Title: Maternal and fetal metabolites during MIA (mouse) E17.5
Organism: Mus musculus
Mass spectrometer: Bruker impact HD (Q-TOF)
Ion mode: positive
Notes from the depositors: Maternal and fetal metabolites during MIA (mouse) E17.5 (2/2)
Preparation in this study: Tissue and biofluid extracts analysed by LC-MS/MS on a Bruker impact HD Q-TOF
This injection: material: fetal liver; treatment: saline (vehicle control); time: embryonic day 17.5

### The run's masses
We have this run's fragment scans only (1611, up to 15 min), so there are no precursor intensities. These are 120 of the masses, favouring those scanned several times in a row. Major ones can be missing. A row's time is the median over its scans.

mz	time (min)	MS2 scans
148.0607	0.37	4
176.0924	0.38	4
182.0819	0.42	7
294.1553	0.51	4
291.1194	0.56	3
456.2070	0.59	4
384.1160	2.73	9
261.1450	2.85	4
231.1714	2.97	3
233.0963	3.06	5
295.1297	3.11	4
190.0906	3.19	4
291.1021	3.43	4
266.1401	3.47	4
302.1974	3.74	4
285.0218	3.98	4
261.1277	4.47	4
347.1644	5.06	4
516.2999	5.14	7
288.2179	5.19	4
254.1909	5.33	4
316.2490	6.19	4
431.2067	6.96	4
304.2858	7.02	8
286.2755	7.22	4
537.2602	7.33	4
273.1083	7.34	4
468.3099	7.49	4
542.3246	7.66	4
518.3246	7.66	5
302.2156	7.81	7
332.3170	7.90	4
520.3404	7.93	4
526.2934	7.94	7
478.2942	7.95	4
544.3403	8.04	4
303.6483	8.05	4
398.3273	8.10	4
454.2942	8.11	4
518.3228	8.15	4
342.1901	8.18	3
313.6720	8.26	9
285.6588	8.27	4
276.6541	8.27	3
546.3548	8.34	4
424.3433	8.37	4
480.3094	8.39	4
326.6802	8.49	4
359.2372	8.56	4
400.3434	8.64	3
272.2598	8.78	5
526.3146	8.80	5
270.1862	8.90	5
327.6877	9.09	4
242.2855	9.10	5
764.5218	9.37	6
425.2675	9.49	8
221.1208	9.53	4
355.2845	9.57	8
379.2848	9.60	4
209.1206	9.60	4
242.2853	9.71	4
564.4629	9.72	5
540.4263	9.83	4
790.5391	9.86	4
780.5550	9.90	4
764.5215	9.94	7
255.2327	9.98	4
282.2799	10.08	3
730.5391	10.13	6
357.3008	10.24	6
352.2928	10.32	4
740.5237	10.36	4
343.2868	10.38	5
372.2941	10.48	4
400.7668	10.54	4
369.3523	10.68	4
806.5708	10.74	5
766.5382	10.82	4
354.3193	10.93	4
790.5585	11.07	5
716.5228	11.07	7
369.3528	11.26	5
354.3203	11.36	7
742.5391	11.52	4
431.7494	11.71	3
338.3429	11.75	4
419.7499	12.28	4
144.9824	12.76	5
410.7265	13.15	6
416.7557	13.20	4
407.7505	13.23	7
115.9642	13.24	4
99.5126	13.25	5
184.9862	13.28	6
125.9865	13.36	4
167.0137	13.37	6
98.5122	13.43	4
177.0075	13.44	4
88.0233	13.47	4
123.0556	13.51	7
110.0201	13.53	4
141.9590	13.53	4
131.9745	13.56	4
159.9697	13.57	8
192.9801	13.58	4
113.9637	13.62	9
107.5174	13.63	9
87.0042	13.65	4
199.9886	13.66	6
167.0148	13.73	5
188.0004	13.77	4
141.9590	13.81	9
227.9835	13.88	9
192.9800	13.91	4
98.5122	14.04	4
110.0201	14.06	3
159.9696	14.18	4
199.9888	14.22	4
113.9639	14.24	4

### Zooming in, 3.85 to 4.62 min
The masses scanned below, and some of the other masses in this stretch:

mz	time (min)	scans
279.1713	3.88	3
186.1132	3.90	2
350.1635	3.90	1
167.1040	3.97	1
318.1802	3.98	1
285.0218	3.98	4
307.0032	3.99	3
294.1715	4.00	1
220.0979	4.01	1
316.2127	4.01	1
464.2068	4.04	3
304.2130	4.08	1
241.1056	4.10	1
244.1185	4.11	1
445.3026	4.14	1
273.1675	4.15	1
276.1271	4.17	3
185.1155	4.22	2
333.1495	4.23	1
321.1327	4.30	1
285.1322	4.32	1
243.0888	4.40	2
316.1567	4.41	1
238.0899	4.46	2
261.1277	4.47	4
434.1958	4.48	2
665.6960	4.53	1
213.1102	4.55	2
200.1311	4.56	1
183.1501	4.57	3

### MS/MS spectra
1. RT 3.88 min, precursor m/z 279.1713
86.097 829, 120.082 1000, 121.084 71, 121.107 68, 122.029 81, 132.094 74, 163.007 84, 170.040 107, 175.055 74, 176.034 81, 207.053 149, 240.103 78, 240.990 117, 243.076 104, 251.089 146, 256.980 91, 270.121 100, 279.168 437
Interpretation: Likely formula C15H22N2O3 ([M+H]+, ion C15H23N2O3+). Likely class: Carboxylic acids and derivatives.
Peaks: 279.168 C15H23N2O3+ (precursor); 120.082 C8H10N+; 86.097 C5H12N+
Ranked candidates for C15H22N2O3 [M+H]+: H-Leu-Phe-OH, CC(C)CC(N)C(=O)NC(Cc1ccccc1)C(=O)O: 36%; H-Ile-Phe, CCC(C)C(N)C(=O)NC(Cc1ccccc1)C(=O)O: 5%; something else: 59%

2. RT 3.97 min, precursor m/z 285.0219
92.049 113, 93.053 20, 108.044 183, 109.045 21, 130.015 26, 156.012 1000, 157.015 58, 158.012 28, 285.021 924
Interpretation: Ion formula C10H10ClN4O2S+; adduct and structure open. Likely class: Benzene and substituted derivatives.
Peaks: 285.021 C10H10ClN4O2S+ (precursor); 156.012 C6H6NO2S+; 108.044 C6H6NO+; 92.049 C6H6N+

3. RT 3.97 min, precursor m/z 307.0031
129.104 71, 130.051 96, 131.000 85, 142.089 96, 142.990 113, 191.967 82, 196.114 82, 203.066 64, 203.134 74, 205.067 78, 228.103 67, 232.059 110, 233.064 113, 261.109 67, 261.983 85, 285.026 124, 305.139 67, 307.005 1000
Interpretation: Ion formula C10H9ClN4NaO2S+; adduct and structure open. Another ion of the same compound would help confirm this.

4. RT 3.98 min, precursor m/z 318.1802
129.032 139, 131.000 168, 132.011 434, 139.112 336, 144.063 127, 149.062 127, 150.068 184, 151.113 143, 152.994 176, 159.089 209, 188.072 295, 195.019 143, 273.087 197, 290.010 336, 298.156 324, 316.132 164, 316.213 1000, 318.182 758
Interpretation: Unknown.

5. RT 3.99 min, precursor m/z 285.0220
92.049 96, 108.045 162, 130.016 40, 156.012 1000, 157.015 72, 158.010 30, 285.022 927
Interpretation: Sulfachloropyridazine, Nc1ccc(S(=O)(=O)Nc2ccc(Cl)nn2)cc1 or a close isomer (C10H9ClN4O2S, [M+H]+). Likely class: Benzene and substituted derivatives.
Peaks: 285.022 C10H10ClN4O2S+ (precursor); 156.012 C6H6NO2S+; 108.045 C6H6NO+; 92.049 C6H6N+
Ranked candidates for C10H9ClN4O2S [M+H]+: Sulfachloropyridazine, Nc1ccc(S(=O)(=O)Nc2ccc(Cl)nn2)cc1: 46%; Sulfaclozine, Nc1ccc(S(=O)(=O)Nc2cncc(Cl)n2)cc1: 4%; something else: 50%

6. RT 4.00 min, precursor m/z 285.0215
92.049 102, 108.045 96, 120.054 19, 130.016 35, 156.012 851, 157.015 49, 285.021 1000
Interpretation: Sulfachloropyridazine, Nc1ccc(S(=O)(=O)Nc2ccc(Cl)nn2)cc1 or a close isomer (C10H9ClN4O2S, [M+H]+). Likely class: Benzene and substituted derivatives.
Peaks: 285.021 C10H10ClN4O2S+ (precursor); 156.012 C6H6NO2S+; 130.016 C4H5ClN3+; 108.045 C6H6NO+; 92.049 C6H6N+
Ranked candidates for C10H9ClN4O2S [M+H]+: Sulfachloropyridazine, Nc1ccc(S(=O)(=O)Nc2ccc(Cl)nn2)cc1: 45%; Sulfaclozine, Nc1ccc(S(=O)(=O)Nc2cncc(Cl)n2)cc1: 4%; something else: 51%

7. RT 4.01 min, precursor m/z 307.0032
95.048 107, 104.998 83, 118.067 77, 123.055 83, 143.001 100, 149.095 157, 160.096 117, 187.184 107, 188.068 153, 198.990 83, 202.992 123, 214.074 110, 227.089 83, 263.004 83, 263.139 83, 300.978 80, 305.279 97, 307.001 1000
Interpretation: Elutes with scan 5, and the two masses fit one molecule, C10H9ClN4O2S, as [M+H]+ there and [M+Na]+ here. That would make the ion C10H9ClN4NaO2S+.

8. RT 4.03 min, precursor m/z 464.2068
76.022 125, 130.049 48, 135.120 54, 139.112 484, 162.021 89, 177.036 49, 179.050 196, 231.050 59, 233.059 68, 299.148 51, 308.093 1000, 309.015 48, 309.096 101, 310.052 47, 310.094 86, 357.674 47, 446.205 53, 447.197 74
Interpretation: [M+H]+ of C19H33N3O8S; probably 4-hydroxynonenal glutathione, CCCCCC(O)C(CC=O)SCC(NC(=O)CCC(N)C(=O)O)C(=O)NCC(=O)O or a near isomer. Likely class: Carboxylic acids and derivatives.
Peaks: 310.094 C11H20NO7S+; 299.148 C15H23O6+; 231.050 C9H11O7+; 177.036 C10H9OS+; 162.021 C5H8NO3S+; 139.112 C9H15O+; 130.049 C5H8NO3+; 76.022 C2H6NS+

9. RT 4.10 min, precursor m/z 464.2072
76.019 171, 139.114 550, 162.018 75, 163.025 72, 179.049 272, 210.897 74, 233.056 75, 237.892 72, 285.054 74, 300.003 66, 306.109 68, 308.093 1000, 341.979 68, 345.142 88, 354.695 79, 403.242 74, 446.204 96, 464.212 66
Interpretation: Tentative composition C19H34N3O8S+.
Peaks: 233.056 C11H9N2O4+

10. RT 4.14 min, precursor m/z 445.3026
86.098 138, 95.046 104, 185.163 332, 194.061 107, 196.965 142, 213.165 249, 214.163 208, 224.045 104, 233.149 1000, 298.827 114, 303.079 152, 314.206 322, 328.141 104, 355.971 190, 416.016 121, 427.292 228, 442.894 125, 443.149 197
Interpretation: Tentative composition C21H41N4O6+.

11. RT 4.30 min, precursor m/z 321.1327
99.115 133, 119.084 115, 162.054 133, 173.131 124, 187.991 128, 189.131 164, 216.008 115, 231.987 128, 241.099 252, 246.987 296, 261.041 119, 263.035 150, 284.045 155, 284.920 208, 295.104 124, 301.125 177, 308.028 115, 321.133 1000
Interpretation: Mass differences fit HF to 301.125.

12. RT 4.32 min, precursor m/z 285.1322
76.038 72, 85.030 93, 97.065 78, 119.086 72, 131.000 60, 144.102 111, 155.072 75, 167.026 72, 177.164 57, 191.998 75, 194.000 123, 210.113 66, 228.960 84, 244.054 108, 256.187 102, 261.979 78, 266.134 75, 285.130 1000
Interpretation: Tentative composition C12H22NaO6+. Another ion of the same compound would help confirm this.

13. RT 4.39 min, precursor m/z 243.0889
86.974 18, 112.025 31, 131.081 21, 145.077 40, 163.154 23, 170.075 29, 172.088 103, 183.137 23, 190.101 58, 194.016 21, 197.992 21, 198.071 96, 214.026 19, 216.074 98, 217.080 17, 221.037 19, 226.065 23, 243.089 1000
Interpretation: Tentatively lumichrome, Cc1cc2nc3[nH]c(=O)[nH]c(=O)c3nc2cc1C (C12H10N4O2, [M+H]+).

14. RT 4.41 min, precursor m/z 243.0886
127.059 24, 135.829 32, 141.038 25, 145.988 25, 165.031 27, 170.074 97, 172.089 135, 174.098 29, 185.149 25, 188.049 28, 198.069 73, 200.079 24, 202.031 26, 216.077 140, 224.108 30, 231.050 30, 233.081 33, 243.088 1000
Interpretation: Tentatively lumichrome, Cc1cc2nc3[nH]c(=O)[nH]c(=O)c3nc2cc1C (C12H10N4O2, [M+H]+).

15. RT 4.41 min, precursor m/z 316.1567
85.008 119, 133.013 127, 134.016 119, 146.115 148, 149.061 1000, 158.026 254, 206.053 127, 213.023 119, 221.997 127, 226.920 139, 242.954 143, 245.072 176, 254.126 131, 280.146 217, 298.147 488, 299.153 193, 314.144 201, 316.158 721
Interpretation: Mass differences fit H2O to 298.147.

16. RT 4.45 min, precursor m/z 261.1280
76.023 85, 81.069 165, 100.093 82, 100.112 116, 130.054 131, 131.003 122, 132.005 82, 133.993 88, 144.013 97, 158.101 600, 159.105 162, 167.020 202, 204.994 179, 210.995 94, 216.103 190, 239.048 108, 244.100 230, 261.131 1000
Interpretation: Mass differences fit NH3 to 244.100. Small ions: 100.112 C6H14N+.

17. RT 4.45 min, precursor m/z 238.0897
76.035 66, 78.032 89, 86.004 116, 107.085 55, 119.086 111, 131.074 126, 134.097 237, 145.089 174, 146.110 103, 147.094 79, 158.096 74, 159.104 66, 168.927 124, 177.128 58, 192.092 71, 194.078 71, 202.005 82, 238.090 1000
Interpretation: Small ions: 158.096 C11H12N+, 134.097 C9H12N+, 119.086 C9H11+. Formula candidates: C12H16NO2S+ 0.26.

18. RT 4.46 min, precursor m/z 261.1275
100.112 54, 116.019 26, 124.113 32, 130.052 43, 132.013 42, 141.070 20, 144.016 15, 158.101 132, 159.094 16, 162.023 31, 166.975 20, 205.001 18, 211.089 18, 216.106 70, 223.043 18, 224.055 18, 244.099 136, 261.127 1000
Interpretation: Tentative composition C11H21N2O3S+.
Peaks: 261.127 C11H21N2O3S+ (precursor); 244.099 C11H18NO3S+ (loss of NH3); 216.106 C10H18NO2S+ (loss of CH3NO); 211.089 C10H15N2OS+; 162.023 C5H8NO3S+ (loss of C6H13N); 159.094 C7H15N2S+; 141.070 C11H9+; 124.113 C8H14N+; 100.112 C6H14N+

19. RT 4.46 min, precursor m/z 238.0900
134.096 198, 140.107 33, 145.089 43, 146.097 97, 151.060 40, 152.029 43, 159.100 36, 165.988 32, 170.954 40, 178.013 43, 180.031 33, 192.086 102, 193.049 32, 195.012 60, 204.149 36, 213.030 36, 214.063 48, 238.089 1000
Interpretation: Tentative composition C12H16NO2S+. The call may need more than this one scan.

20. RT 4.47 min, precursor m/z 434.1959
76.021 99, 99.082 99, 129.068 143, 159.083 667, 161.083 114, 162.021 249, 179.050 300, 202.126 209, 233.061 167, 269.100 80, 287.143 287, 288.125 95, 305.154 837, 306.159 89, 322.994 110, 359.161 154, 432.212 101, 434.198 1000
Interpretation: Likely formula C18H31N3O7S ([M+H]+, ion C18H32N3O7S+). Likely class: Carboxylic acids and derivatives.
Peaks: 434.198 C18H32N3O7S+ (precursor); 359.161 C16H27N2O5S+ (loss of C2H5NO2); 305.154 C13H25N2O4S+; 287.143 C13H23N2O3S+; 202.126 C10H20NOS+; 179.050 C13H7O+; 162.021 C5H8NO3S+; 159.083 C8H15OS+; 76.021 C2H6NS+
Ranked candidates for C18H31N3O7S [M+H]+: CCCCCC(=O)CCSCC(NC(=O)CCC(N)C(=O)O)C(=O)NCC(=O)O (in silico): 19%; something else: 81%

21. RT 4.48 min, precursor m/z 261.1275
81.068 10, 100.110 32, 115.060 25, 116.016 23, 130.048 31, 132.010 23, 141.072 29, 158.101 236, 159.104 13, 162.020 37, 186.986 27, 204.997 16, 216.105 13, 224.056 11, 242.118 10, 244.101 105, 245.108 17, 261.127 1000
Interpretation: Tentative composition C11H21N2O3S+.

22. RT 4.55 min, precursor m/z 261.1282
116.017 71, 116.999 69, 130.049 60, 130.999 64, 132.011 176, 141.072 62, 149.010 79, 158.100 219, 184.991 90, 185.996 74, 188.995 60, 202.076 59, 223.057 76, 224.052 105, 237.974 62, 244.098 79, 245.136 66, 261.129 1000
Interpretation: Tentative composition C11H21N2O3S+. This scan alone may not settle the call.

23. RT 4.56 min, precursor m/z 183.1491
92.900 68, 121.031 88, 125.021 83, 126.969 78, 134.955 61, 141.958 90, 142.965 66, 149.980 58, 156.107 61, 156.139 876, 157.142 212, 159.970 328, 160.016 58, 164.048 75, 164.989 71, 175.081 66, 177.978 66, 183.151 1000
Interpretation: Mass differences fit HCN to 156.139. Small ions: 156.139 C9H18NO+.

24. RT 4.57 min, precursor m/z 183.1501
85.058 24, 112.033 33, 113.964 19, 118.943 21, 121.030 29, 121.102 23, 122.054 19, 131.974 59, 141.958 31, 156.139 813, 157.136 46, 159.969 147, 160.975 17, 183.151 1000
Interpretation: Mass differences fit HCN to 156.139. Formula candidates: C10H19N2O+ 0.14.

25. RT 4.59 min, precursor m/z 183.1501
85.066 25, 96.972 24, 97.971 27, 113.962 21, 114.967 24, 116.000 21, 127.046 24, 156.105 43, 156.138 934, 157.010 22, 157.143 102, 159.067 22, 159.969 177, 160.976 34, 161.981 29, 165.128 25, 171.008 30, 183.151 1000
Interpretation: Likely formula C10H18N2O ([M+H]+, ion C10H19N2O+). This scan alone may not settle the call.
Peaks: 183.151 C10H19N2O+ (precursor); 156.138 C9H18NO+ (loss of HCN)

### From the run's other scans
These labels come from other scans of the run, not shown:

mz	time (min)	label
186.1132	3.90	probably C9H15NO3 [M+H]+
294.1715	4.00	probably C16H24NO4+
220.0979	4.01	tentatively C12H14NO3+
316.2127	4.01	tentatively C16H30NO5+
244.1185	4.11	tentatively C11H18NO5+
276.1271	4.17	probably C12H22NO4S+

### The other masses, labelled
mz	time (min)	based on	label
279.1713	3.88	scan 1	probably C15H22N2O3 [M+H]+
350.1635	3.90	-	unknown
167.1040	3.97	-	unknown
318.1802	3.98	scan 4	unknown
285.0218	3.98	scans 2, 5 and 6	Sulfachloropyridazine or an isomer, C10H9ClN4O2S [M+H]+, often an added standard
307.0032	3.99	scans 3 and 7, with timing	probably [M+Na]+ of the molecule that gives 285.0218 (Sulfachloropyridazine or an isomer), often an added standard
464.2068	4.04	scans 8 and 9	likely 4-hydroxynonenal glutathione or an isomer, C19H33N3O8S [M+H]+
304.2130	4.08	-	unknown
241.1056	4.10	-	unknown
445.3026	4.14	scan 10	tentatively C21H41N4O6+
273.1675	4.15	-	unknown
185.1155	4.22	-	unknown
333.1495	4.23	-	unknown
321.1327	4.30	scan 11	unknown
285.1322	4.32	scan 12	tentatively C12H22NaO6+
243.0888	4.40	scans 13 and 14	tentatively lumichrome, C12H10N4O2 [M+H]+
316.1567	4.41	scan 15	unknown
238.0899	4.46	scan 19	tentatively C12H16NO2S+
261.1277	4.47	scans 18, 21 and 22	tentatively C11H21N2O3S+
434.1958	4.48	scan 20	probably C18H31N3O7S [M+H]+
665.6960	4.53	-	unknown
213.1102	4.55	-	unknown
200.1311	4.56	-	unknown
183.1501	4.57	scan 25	probably C10H18N2O [M+H]+

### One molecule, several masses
- At 3.98 min, 2 masses probably come from one molecule, Sulfachloropyridazine or an isomer (C10H9ClN4O2S), often an added standard: 285.0218 [M+H]+ and 307.0032 [M+Na]+.